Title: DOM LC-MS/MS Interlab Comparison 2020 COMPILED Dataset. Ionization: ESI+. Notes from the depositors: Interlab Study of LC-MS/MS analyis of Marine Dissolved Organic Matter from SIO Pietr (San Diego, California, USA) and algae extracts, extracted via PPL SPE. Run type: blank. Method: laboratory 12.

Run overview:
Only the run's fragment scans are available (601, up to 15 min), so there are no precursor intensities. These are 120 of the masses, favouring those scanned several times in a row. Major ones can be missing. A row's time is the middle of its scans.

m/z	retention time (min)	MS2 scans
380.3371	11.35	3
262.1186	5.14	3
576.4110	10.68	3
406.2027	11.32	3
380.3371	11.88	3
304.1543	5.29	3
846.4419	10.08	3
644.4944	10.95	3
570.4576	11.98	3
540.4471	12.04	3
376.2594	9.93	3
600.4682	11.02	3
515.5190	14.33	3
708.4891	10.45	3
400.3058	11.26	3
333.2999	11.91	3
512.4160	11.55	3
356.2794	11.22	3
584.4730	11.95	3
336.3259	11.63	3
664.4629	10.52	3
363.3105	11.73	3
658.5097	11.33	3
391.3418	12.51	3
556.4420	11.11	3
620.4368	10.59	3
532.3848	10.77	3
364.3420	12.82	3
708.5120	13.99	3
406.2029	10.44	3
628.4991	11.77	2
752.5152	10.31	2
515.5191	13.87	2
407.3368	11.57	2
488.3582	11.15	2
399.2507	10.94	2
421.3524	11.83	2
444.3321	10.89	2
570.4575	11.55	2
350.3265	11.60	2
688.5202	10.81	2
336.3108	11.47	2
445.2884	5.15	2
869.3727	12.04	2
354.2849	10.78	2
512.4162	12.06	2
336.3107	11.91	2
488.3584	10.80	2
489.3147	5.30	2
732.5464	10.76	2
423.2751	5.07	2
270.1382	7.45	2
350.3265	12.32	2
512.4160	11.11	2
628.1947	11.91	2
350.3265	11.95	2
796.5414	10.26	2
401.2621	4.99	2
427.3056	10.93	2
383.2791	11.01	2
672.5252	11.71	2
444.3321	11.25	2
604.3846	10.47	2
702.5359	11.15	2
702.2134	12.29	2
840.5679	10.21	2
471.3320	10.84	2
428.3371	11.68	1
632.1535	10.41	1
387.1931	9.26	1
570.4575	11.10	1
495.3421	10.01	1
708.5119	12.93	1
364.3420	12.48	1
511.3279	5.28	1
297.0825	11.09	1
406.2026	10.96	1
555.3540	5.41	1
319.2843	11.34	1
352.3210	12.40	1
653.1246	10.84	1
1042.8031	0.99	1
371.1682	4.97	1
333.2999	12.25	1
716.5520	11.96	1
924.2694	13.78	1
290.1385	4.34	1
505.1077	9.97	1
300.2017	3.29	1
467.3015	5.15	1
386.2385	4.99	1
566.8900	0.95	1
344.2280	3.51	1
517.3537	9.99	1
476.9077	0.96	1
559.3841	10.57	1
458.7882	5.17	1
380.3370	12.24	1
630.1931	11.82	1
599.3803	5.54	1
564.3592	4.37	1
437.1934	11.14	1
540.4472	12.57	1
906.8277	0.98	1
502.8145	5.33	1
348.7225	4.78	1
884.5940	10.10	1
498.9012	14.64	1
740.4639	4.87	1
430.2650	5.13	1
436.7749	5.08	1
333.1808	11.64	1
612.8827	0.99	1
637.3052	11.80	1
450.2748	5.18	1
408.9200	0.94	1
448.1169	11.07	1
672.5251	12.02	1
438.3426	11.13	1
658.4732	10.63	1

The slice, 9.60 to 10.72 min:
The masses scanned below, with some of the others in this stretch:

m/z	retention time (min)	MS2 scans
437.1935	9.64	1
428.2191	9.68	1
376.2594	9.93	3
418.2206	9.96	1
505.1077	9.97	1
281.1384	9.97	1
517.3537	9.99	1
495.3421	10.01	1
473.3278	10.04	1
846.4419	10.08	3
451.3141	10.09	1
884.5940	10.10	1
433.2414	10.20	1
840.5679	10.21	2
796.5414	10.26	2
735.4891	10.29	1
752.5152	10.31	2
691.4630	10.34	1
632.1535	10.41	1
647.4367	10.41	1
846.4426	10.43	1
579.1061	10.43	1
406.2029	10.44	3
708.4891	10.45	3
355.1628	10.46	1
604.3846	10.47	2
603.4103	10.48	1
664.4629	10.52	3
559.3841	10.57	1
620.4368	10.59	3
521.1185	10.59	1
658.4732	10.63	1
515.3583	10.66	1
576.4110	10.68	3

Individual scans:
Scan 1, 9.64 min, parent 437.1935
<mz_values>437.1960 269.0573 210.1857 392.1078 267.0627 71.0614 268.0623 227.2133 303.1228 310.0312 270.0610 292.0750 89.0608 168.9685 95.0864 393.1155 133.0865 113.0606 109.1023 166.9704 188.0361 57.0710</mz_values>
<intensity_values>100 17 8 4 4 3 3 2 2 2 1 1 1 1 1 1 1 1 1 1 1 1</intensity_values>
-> By mass alone: 95.0864 C7H11+, 89.0608 C4H9O2+, 71.0614 C3H7N2+.

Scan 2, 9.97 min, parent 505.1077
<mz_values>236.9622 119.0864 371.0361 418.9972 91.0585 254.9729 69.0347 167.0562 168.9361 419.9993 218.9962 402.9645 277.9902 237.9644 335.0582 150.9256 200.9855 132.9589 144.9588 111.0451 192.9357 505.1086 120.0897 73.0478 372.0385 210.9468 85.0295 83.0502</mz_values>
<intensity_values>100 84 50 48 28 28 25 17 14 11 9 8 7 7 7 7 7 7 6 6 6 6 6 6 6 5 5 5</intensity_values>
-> By mass alone: 119.0864 C9H11+, 111.0451 C6H7O2+.

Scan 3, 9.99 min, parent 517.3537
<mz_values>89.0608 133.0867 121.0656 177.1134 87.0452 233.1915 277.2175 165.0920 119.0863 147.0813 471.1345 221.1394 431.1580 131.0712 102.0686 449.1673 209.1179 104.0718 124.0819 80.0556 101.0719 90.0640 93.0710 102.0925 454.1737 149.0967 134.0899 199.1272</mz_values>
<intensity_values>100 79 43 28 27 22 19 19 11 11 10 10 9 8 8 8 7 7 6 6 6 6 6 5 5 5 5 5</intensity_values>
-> C31H49O6+; most likely C31H48O6 as [M+H]+. No structure assigned.
Annotated peaks:
  m/z 277.2175 C18H29O2+
  m/z 233.1915 C16H25O+
  m/z 209.1179 C12H17O3+
  m/z 165.0920 C10H13O2+
  m/z 149.0967 C10H13O+
  m/z 147.0813 C10H11O+
  m/z 131.0712 C6H11O3+
  m/z 121.0656 C8H9O+
  m/z 119.0863 C9H11+
  m/z 93.0710 C7H9+
  m/z 87.0452 C4H7O2+

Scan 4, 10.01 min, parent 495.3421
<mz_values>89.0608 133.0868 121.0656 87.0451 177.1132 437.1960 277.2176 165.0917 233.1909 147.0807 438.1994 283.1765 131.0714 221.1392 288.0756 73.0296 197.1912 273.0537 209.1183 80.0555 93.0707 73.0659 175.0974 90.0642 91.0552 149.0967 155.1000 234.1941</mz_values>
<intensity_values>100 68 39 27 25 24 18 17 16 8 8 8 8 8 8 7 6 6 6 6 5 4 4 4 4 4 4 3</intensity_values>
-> By mass alone: 131.0714 C6H11O3+, 121.0656 C8H9O+, 89.0608 C4H9O2+, 87.0451 C4H7O2+. Commonly read as 89.0608 (polyethylene glycol unit), though other structures fit. Ranked ion formulas (unconfirmed): C27H47N2O6+, score 0.33.

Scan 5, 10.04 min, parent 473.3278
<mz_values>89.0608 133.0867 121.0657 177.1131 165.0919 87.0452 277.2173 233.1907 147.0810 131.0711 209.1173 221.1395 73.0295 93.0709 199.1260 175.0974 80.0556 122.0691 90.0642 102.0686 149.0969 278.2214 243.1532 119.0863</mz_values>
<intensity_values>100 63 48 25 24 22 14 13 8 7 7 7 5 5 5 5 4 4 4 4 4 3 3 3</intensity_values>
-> C29H45O5+; most likely C29H44O5 as [M+H]+. No structure assigned.
Annotated peaks:
  m/z 277.2173 C18H29O2+
  m/z 233.1907 C16H25O+
  m/z 175.0974 C8H15O4+
  m/z 165.0919 C10H13O2+
  m/z 147.0810 C10H11O+
  m/z 131.0711 C6H11O3+
  m/z 121.0657 C8H9O+
  m/z 93.0709 C7H9+
  m/z 87.0452 C4H7O2+
  m/z 73.0295 C3H5O2+

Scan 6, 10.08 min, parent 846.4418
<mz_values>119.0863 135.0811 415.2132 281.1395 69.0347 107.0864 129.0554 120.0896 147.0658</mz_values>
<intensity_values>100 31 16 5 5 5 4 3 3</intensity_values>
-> By mass alone: 135.0811 C9H11O+, 119.0863 C9H11+.

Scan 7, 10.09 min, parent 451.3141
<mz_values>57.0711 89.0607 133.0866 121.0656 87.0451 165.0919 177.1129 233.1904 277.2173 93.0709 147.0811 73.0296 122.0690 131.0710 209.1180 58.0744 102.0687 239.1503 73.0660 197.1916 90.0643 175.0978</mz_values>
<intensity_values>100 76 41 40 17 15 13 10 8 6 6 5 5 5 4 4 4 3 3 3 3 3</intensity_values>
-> By mass alone: 121.0656 C8H9O+, 93.0709 C7H9+, 89.0607 C4H9O2+, 87.0451 C4H7O2+. Commonly read as 89.0607 (polyethylene glycol unit), though other structures fit.

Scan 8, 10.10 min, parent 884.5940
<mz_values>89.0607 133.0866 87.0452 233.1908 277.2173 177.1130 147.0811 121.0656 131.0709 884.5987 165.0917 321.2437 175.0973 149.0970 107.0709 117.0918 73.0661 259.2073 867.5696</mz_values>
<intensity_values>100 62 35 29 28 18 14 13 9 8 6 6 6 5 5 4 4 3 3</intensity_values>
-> Tentatively CC(C)(C)CC(C)(C)c1ccc(OCCOCCOCCOCCOCCOCCOCCOCCOCCOCCOCCOCCOCCOCCOCCO)cc1 (C44H82O16, [M+NH4]+).
Annotated peaks:
  m/z 884.5987 C44H86NO16+ (precursor)
  m/z 321.2437 C20H33O3+
  m/z 277.2173 C18H29O2+
  m/z 233.1908 C16H25O+
  m/z 175.0973 C8H15O4+
  m/z 165.0917 C10H13O2+
  m/z 149.0970 C10H13O+
  m/z 147.0811 C10H11O+
  m/z 131.0709 C6H11O3+
  m/z 121.0656 C8H9O+
  m/z 107.0709 C4H11O3+
  m/z 89.0607 C4H9O2+
  m/z 87.0452 C4H7O2+
Ranked candidates for C44H82O16 [M+NH4]+:
  CC(C)(C)CC(C)(C)c1ccc(OCCOCCOCCOCCOCCOCCOCCOCCOCCOCCOCCOCCOCCOCCOCCO)cc1 (56%)
  something else (44%)

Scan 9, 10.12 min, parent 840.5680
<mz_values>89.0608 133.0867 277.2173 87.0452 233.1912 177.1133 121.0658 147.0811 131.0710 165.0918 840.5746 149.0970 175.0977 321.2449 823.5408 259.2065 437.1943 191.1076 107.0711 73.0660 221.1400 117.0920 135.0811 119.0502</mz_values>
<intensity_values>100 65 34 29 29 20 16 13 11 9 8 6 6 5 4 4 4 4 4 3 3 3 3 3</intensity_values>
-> C42H82NO15+; most likely C42H78O15 as [M+NH4]+. No structure assigned.
Annotated peaks:
  m/z 840.5746 C42H82NO15+ (precursor)
  m/z 321.2449 C20H33O3+
  m/z 277.2173 C18H29O2+
  m/z 259.2065 C18H27O+
  m/z 233.1912 C16H25O+
  m/z 175.0977 C8H15O4+
  m/z 165.0918 C10H13O2+
  m/z 149.0970 C10H13O+
  m/z 147.0811 C10H11O+
  m/z 131.0710 C6H11O3+
  m/z 121.0658 C8H9O+
  m/z 89.0608 C4H9O2+
  m/z 87.0452 C4H7O2+

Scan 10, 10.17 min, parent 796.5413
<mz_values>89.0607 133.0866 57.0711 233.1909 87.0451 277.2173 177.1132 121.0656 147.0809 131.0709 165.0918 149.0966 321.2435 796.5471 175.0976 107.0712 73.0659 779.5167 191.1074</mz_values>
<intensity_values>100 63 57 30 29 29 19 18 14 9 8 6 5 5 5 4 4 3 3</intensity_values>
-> C40H78NO14+; most likely C40H74O14 as [M+NH4]+. No structure assigned. Class: Benzene and substituted derivatives.
Annotated peaks:
  m/z 796.5471 C40H78NO14+ (precursor)
  m/z 321.2435 C20H33O3+
  m/z 277.2173 C18H29O2+
  m/z 233.1909 C16H25O+
  m/z 175.0976 C8H15O4+
  m/z 165.0918 C10H13O2+
  m/z 149.0966 C10H13O+
  m/z 147.0809 C10H11O+
  m/z 131.0709 C6H11O3+
  m/z 121.0656 C8H9O+
  m/z 107.0712 C4H11O3+
  m/z 89.0607 C4H9O2+
  m/z 87.0451 C4H7O2+
  m/z 57.0711 C4H9+
Ranked candidates for C40H74O14 [M+NH4]+:
  Triton X-100.13, CC(C)(C)CC(C)(C)c1ccc(OCCOCCOCCOCCOCCOCCOCCOCCOCCOCCOCCOCCOCCO)cc1 (48%)
  CCCCCCCCc1ccc(OCCOCCOCCOCCOCCOCCOCCOCCOCCOCCOCCOCCOCCO)cc1 (15%)
  something else (37%)

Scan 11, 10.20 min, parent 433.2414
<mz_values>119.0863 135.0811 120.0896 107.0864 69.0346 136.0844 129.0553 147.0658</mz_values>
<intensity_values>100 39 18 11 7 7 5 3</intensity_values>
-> By mass alone: 135.0811 C9H11O+, 119.0863 C9H11+, 107.0864 C8H11+.

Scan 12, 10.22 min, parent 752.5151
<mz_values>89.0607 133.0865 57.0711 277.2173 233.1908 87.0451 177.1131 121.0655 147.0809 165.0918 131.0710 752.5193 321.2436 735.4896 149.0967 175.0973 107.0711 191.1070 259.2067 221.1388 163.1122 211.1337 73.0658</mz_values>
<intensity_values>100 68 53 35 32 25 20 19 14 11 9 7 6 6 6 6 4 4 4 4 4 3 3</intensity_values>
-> [M+NH4]+ of C38H70O13, probably CC(C)(C)CC(C)(C)c1ccc(OCCOCCOCCOCCOCCOCCOCCOCCOCCOCCOCCOCCO)cc1. Class: Benzene and substituted derivatives.
Annotated peaks:
  m/z 752.5193 C38H74NO13+ (precursor)
  m/z 321.2436 C20H33O3+
  m/z 277.2173 C18H29O2+
  m/z 259.2067 C18H27O+
  m/z 233.1908 C16H25O+
  m/z 191.1070 C12H15O2+
  m/z 175.0973 C8H15O4+
  m/z 165.0918 C10H13O2+
  m/z 149.0967 C10H13O+
  m/z 147.0809 C10H11O+
  m/z 131.0710 C6H11O3+
  m/z 121.0655 C8H9O+
  m/z 107.0711 C4H11O3+
  m/z 89.0607 C4H9O2+
  m/z 87.0451 C4H7O2+
  m/z 57.0711 C4H9+
Ranked candidates for C38H70O13 [M+NH4]+:
  CC(C)(C)CC(C)(C)c1ccc(OCCOCCOCCOCCOCCOCCOCCOCCOCCOCCOCCOCCO)cc1 (75%)
  CCCCCCCCc1ccc(OCCOCCOCCOCCOCCOCCOCCOCCOCCOCCOCCOCCO)cc1 (4%)
  something else (21%)

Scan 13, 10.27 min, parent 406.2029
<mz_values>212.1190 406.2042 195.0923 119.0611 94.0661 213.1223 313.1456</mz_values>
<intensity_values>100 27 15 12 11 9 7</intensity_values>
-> Ion formula C26H24N5+; adduct and structure open. Class: Benzene and substituted derivatives.
Annotated peaks:
  m/z 406.2042 C26H24N5+ (precursor)
  m/z 212.1190 C13H14N3+
  m/z 195.0923 C13H11N2+
  m/z 119.0611 C7H7N2+
  m/z 94.0661 C6H8N+

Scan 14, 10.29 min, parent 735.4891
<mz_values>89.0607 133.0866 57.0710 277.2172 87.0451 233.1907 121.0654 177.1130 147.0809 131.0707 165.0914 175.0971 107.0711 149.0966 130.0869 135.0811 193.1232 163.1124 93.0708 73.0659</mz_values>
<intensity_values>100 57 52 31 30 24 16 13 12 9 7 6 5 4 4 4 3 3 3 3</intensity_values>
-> Appears at about the same time as scan 12, and the two masses fit one molecule, C38H70O13, as [M+NH4]+ there and [M+H]+ here. Tentatively CC(C)(C)CC(C)(C)c1ccc(OCCOCCOCCOCCOCCOCCOCCOCCOCCOCCOCCOCCO)cc1 (C38H70O13, [M+H]+). Class: Benzene and substituted derivatives.
Annotated peaks:
  m/z 277.2172 C18H29O2+
  m/z 233.1907 C16H25O+
  m/z 175.0971 C8H15O4+
  m/z 165.0914 C10H13O2+
  m/z 149.0966 C10H13O+
  m/z 147.0809 C10H11O+
  m/z 131.0707 C6H11O3+
  m/z 121.0654 C8H9O+
  m/z 107.0711 C4H11O3+
  m/z 89.0607 C4H9O2+
  m/z 87.0451 C4H7O2+
  m/z 57.0710 C4H9+
Ranked candidates for C38H70O13 [M+H]+:
  CC(C)(C)CC(C)(C)c1ccc(OCCOCCOCCOCCOCCOCCOCCOCCOCCOCCOCCOCCO)cc1 (52%)
  CCCCCCCCc1ccc(OCCOCCOCCOCCOCCOCCOCCOCCOCCOCCOCCOCCO)cc1 (6%)
  something else (42%)

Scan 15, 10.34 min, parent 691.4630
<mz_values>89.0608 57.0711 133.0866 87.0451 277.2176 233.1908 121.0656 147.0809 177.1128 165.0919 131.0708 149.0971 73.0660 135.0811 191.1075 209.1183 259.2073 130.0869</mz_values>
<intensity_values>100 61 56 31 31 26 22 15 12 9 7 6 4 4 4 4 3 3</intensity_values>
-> Tentatively Octoxynol-11, CC(C)(C)CC(C)(C)c1ccc(OCCOCCOCCOCCOCCOCCOCCOCCOCCOCCOCCO)cc1 (C36H66O12, [M+H]+). Class: Benzene and substituted derivatives.
Annotated peaks:
  m/z 277.2176 C18H29O2+
  m/z 233.1908 C16H25O+
  m/z 165.0919 C10H13O2+
  m/z 149.0971 C10H13O+
  m/z 147.0809 C10H11O+
  m/z 131.0708 C6H11O3+
  m/z 121.0656 C8H9O+
  m/z 89.0608 C4H9O2+
  m/z 87.0451 C4H7O2+
  m/z 57.0711 C4H9+
Ranked candidates for C36H66O12 [M+H]+:
  Octoxynol-11, CC(C)(C)CC(C)(C)c1ccc(OCCOCCOCCOCCOCCOCCOCCOCCOCCOCCOCCO)cc1 (53%)
  CCCCCCCCc1ccc(OCCOCCOCCOCCOCCOCCOCCOCCOCCOCCOCCO)cc1 (5%)
  something else (42%)

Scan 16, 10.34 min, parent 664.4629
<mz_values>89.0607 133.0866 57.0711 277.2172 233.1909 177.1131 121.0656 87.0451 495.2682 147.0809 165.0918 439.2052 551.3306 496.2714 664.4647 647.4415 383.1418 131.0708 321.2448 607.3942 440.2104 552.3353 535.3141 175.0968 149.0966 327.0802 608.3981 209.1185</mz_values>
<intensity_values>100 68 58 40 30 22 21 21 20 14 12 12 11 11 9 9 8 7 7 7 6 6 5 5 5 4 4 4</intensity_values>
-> C34H66NO11+; most likely C34H62O11 as [M+NH4]+. No structure assigned.
Annotated peaks:
  m/z 664.4647 C34H66NO11+ (precursor)
  m/z 647.4415 C34H63O11+ (loss of NH3)
  m/z 535.3141 C26H47O11+
  m/z 321.2448 C20H33O3+
  m/z 277.2172 C18H29O2+
  m/z 233.1909 C16H25O+
  m/z 175.0968 C8H15O4+
  m/z 165.0918 C10H13O2+
  m/z 149.0966 C10H13O+
  m/z 147.0809 C10H11O+
  m/z 131.0708 C6H11O3+
  m/z 121.0656 C8H9O+
  m/z 89.0607 C4H9O2+
  m/z 87.0451 C4H7O2+
  m/z 57.0711 C4H9+
Ranked candidates for C34H62O11 [M+NH4]+:
  Oxtoxynol-10, CC(C)(C)CC(C)(C)c1ccc(OCCOCCOCCOCCOCCOCCOCCOCCOCCOCCO)cc1 (48%)
  CCCCCCCCc1ccc(OCCOCCOCCOCCOCCOCCOCCOCCOCCOCCO)cc1 (10%)
  something else (42%)

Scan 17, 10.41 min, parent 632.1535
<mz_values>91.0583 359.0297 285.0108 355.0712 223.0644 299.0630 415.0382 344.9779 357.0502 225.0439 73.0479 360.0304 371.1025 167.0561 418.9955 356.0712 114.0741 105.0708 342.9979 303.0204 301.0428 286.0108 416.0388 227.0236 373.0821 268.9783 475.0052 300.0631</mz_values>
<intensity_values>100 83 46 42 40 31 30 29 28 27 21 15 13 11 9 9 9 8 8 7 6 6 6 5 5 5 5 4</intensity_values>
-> Likely siloxane background ion.

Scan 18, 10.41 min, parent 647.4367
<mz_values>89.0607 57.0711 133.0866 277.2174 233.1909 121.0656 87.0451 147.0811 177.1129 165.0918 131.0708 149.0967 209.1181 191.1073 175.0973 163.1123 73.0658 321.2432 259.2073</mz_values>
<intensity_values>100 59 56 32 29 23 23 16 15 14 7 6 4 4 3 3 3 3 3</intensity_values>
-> Ion formula C34H63O11+; adduct and structure open. Class: Benzene and substituted derivatives.
Annotated peaks:
  m/z 277.2174 C18H29O2+
  m/z 233.1909 C16H25O+
  m/z 209.1181 C12H17O3+
  m/z 165.0918 C10H13O2+
  m/z 149.0967 C10H13O+
  m/z 147.0811 C10H11O+
  m/z 131.0708 C6H11O3+
  m/z 121.0656 C8H9O+
  m/z 89.0607 C4H9O2+
  m/z 87.0451 C4H7O2+
  m/z 57.0711 C4H9+

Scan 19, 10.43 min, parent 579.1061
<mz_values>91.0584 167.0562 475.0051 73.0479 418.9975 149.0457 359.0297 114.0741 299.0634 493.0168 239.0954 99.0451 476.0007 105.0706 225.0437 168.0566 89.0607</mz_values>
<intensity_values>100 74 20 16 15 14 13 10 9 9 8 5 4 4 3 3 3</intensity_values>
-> Likely siloxane background ion.

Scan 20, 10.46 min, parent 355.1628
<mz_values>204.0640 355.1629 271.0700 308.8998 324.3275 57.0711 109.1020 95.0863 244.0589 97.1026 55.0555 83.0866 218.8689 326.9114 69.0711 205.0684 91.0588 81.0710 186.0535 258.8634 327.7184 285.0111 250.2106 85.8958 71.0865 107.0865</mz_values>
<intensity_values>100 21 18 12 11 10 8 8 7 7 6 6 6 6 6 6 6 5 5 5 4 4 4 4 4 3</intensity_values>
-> Isoxaben, CCC(C)(CC)c1cc(NC(=O)c2c(OC)cccc2OC)on1 or a close isomer (C18H24N2O4, [M+Na]+). Class: Benzene and substituted derivatives.
Annotated peaks:
  m/z 355.1629 C18H24N2NaO4+ (precursor)
  m/z 271.0700 C12H12N2NaO4+ (loss of C6H12)
  m/z 244.0589 C11H11NNaO4+
  m/z 204.0640 C9H11NNaO3+
  m/z 186.0535 C9H9NNaO2+
  m/z 109.1020 C8H13+
  m/z 97.1026 C7H13+
  m/z 95.0863 C7H11+
  m/z 83.0866 C6H11+
  m/z 81.0710 C6H9+
  m/z 69.0711 C5H9+
  m/z 57.0711 C4H9+
  m/z 55.0555 C4H7+
Ranked candidates for C18H24N2O4 [M+Na]+:
  Isoxaben, CCC(C)(CC)c1cc(NC(=O)c2c(OC)cccc2OC)on1 (35%)
  10-(2-cyanoprop-2-enoyloxy)decyl 2-cyanoprop-2-enoate, C=C(C#N)C(=O)OCCCCCCCCCCOC(=O)C(=C)C#N (3%)
  something else (62%)

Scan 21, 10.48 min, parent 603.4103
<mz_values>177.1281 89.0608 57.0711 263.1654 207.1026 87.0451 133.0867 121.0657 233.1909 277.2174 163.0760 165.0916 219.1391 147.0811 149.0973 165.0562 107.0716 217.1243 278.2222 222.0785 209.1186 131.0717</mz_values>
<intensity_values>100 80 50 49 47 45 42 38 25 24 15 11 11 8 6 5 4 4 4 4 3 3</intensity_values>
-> Best ion formula, uncertain: C32H59O10+. This ion alone may not settle the call.
Annotated peaks:
  m/z 277.2174 C18H29O2+
  m/z 263.1654 C16H23O3+
  m/z 233.1909 C16H25O+
  m/z 219.1391 C14H19O2+
  m/z 217.1243 C14H17O2+
  m/z 207.1026 C12H15O3+
  m/z 177.1281 C12H17O+
  m/z 165.0916 C10H13O2+
  m/z 165.0562 C9H9O3+
  m/z 163.0760 C10H11O2+
  m/z 149.0973 C10H13O+
  m/z 147.0811 C10H11O+
  m/z 121.0657 C8H9O+
  m/z 107.0716 C4H11O3+
  m/z 89.0608 C4H9O2+
  m/z 87.0451 C4H7O2+
  m/z 57.0711 C4H9+

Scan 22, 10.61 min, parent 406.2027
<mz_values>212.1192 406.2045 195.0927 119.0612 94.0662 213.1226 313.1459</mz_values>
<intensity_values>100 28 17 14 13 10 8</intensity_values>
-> Ion formula C26H24N5+; adduct and structure open. Class: Benzene and substituted derivatives.
Annotated peaks:
  m/z 406.2045 C26H24N5+ (precursor)
  m/z 313.1459 C20H17N4+ (loss of C6H7N)
  m/z 212.1192 C13H14N3+
  m/z 195.0927 C13H11N2+
  m/z 119.0612 C7H7N2+
  m/z 94.0662 C6H8N+

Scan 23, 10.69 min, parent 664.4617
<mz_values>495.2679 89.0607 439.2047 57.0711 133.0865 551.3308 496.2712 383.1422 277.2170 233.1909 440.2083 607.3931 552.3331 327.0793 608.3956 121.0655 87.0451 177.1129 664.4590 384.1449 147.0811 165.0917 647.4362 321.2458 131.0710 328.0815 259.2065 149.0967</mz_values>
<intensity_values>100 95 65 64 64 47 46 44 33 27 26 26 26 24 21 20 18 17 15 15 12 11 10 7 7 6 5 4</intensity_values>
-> Best ion formula, uncertain: C34H66NO11+. A better scan would help confirm this.

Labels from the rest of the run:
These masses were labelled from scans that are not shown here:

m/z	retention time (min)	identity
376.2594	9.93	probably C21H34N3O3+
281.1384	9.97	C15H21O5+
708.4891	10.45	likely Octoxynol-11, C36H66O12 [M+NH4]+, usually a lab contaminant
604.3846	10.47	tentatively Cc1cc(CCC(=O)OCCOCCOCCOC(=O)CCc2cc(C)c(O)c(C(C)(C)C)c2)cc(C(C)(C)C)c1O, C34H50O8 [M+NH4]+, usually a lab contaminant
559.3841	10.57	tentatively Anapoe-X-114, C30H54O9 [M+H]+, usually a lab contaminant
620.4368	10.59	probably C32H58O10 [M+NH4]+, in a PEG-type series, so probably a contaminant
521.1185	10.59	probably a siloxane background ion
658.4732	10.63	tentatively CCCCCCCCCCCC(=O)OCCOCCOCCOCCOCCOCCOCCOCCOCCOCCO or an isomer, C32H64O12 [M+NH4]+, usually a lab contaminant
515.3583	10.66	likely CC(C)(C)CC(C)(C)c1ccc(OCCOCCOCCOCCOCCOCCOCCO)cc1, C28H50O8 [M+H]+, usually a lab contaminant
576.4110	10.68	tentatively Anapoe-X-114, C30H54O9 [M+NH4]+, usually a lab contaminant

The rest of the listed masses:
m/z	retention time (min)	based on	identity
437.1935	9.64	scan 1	not assigned
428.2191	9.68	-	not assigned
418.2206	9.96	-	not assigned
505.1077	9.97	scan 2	not assigned
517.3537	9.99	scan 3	probably C31H48O6 [M+H]+
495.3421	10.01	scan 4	not assigned
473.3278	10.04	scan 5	probably C29H44O5 [M+H]+
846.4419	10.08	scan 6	not assigned
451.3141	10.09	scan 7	not assigned
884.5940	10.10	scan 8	tentatively CC(C)(C)CC(C)(C)c1ccc(OCCOCCOCCOCCOCCOCCOCCOCCOCCOCCOCCOCCOCCOCCOCCO)cc1, C44H82O16 [M+NH4]+, usually a lab contaminant
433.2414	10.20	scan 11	not assigned
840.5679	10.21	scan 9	probably C42H78O15 [M+NH4]+, in a PEG-type series, so probably a contaminant
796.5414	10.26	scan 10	probably C40H74O14 [M+NH4]+, in a PEG-type series, so probably a contaminant
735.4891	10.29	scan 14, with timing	probably [M+H]+ of the molecule that gives 752.5152 (C38H70O13), usually a lab contaminant
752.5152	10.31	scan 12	likely CC(C)(C)CC(C)(C)c1ccc(OCCOCCOCCOCCOCCOCCOCCOCCOCCOCCOCCOCCO)cc1, C38H70O13 [M+NH4]+, usually a lab contaminant
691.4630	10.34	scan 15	tentatively Octoxynol-11, C36H66O12 [M+H]+, usually a lab contaminant
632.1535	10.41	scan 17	probably a siloxane background ion
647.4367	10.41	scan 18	C34H63O11+, in a PEG-type series, so probably a contaminant
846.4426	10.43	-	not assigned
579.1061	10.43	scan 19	probably a siloxane background ion
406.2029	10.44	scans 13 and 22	C26H24N5+
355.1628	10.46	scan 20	Isoxaben or an isomer, C18H24N2O4 [M+Na]+
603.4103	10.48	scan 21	tentatively C32H59O10+, in a PEG-type series, so probably a contaminant
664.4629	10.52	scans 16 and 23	probably C34H62O11 [M+NH4]+, in a PEG-type series, so probably a contaminant

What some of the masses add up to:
- At 10.31 min, 2 masses probably come from one molecule, likely CC(C)(C)CC(C)(C)c1ccc(OCCOCCOCCOCCOCCOCCOCCOCCOCCOCCOCCOCCO)cc1 (C38H70O13), usually a lab contaminant: 752.5152 [M+NH4]+ and 735.4891 [M+H]+.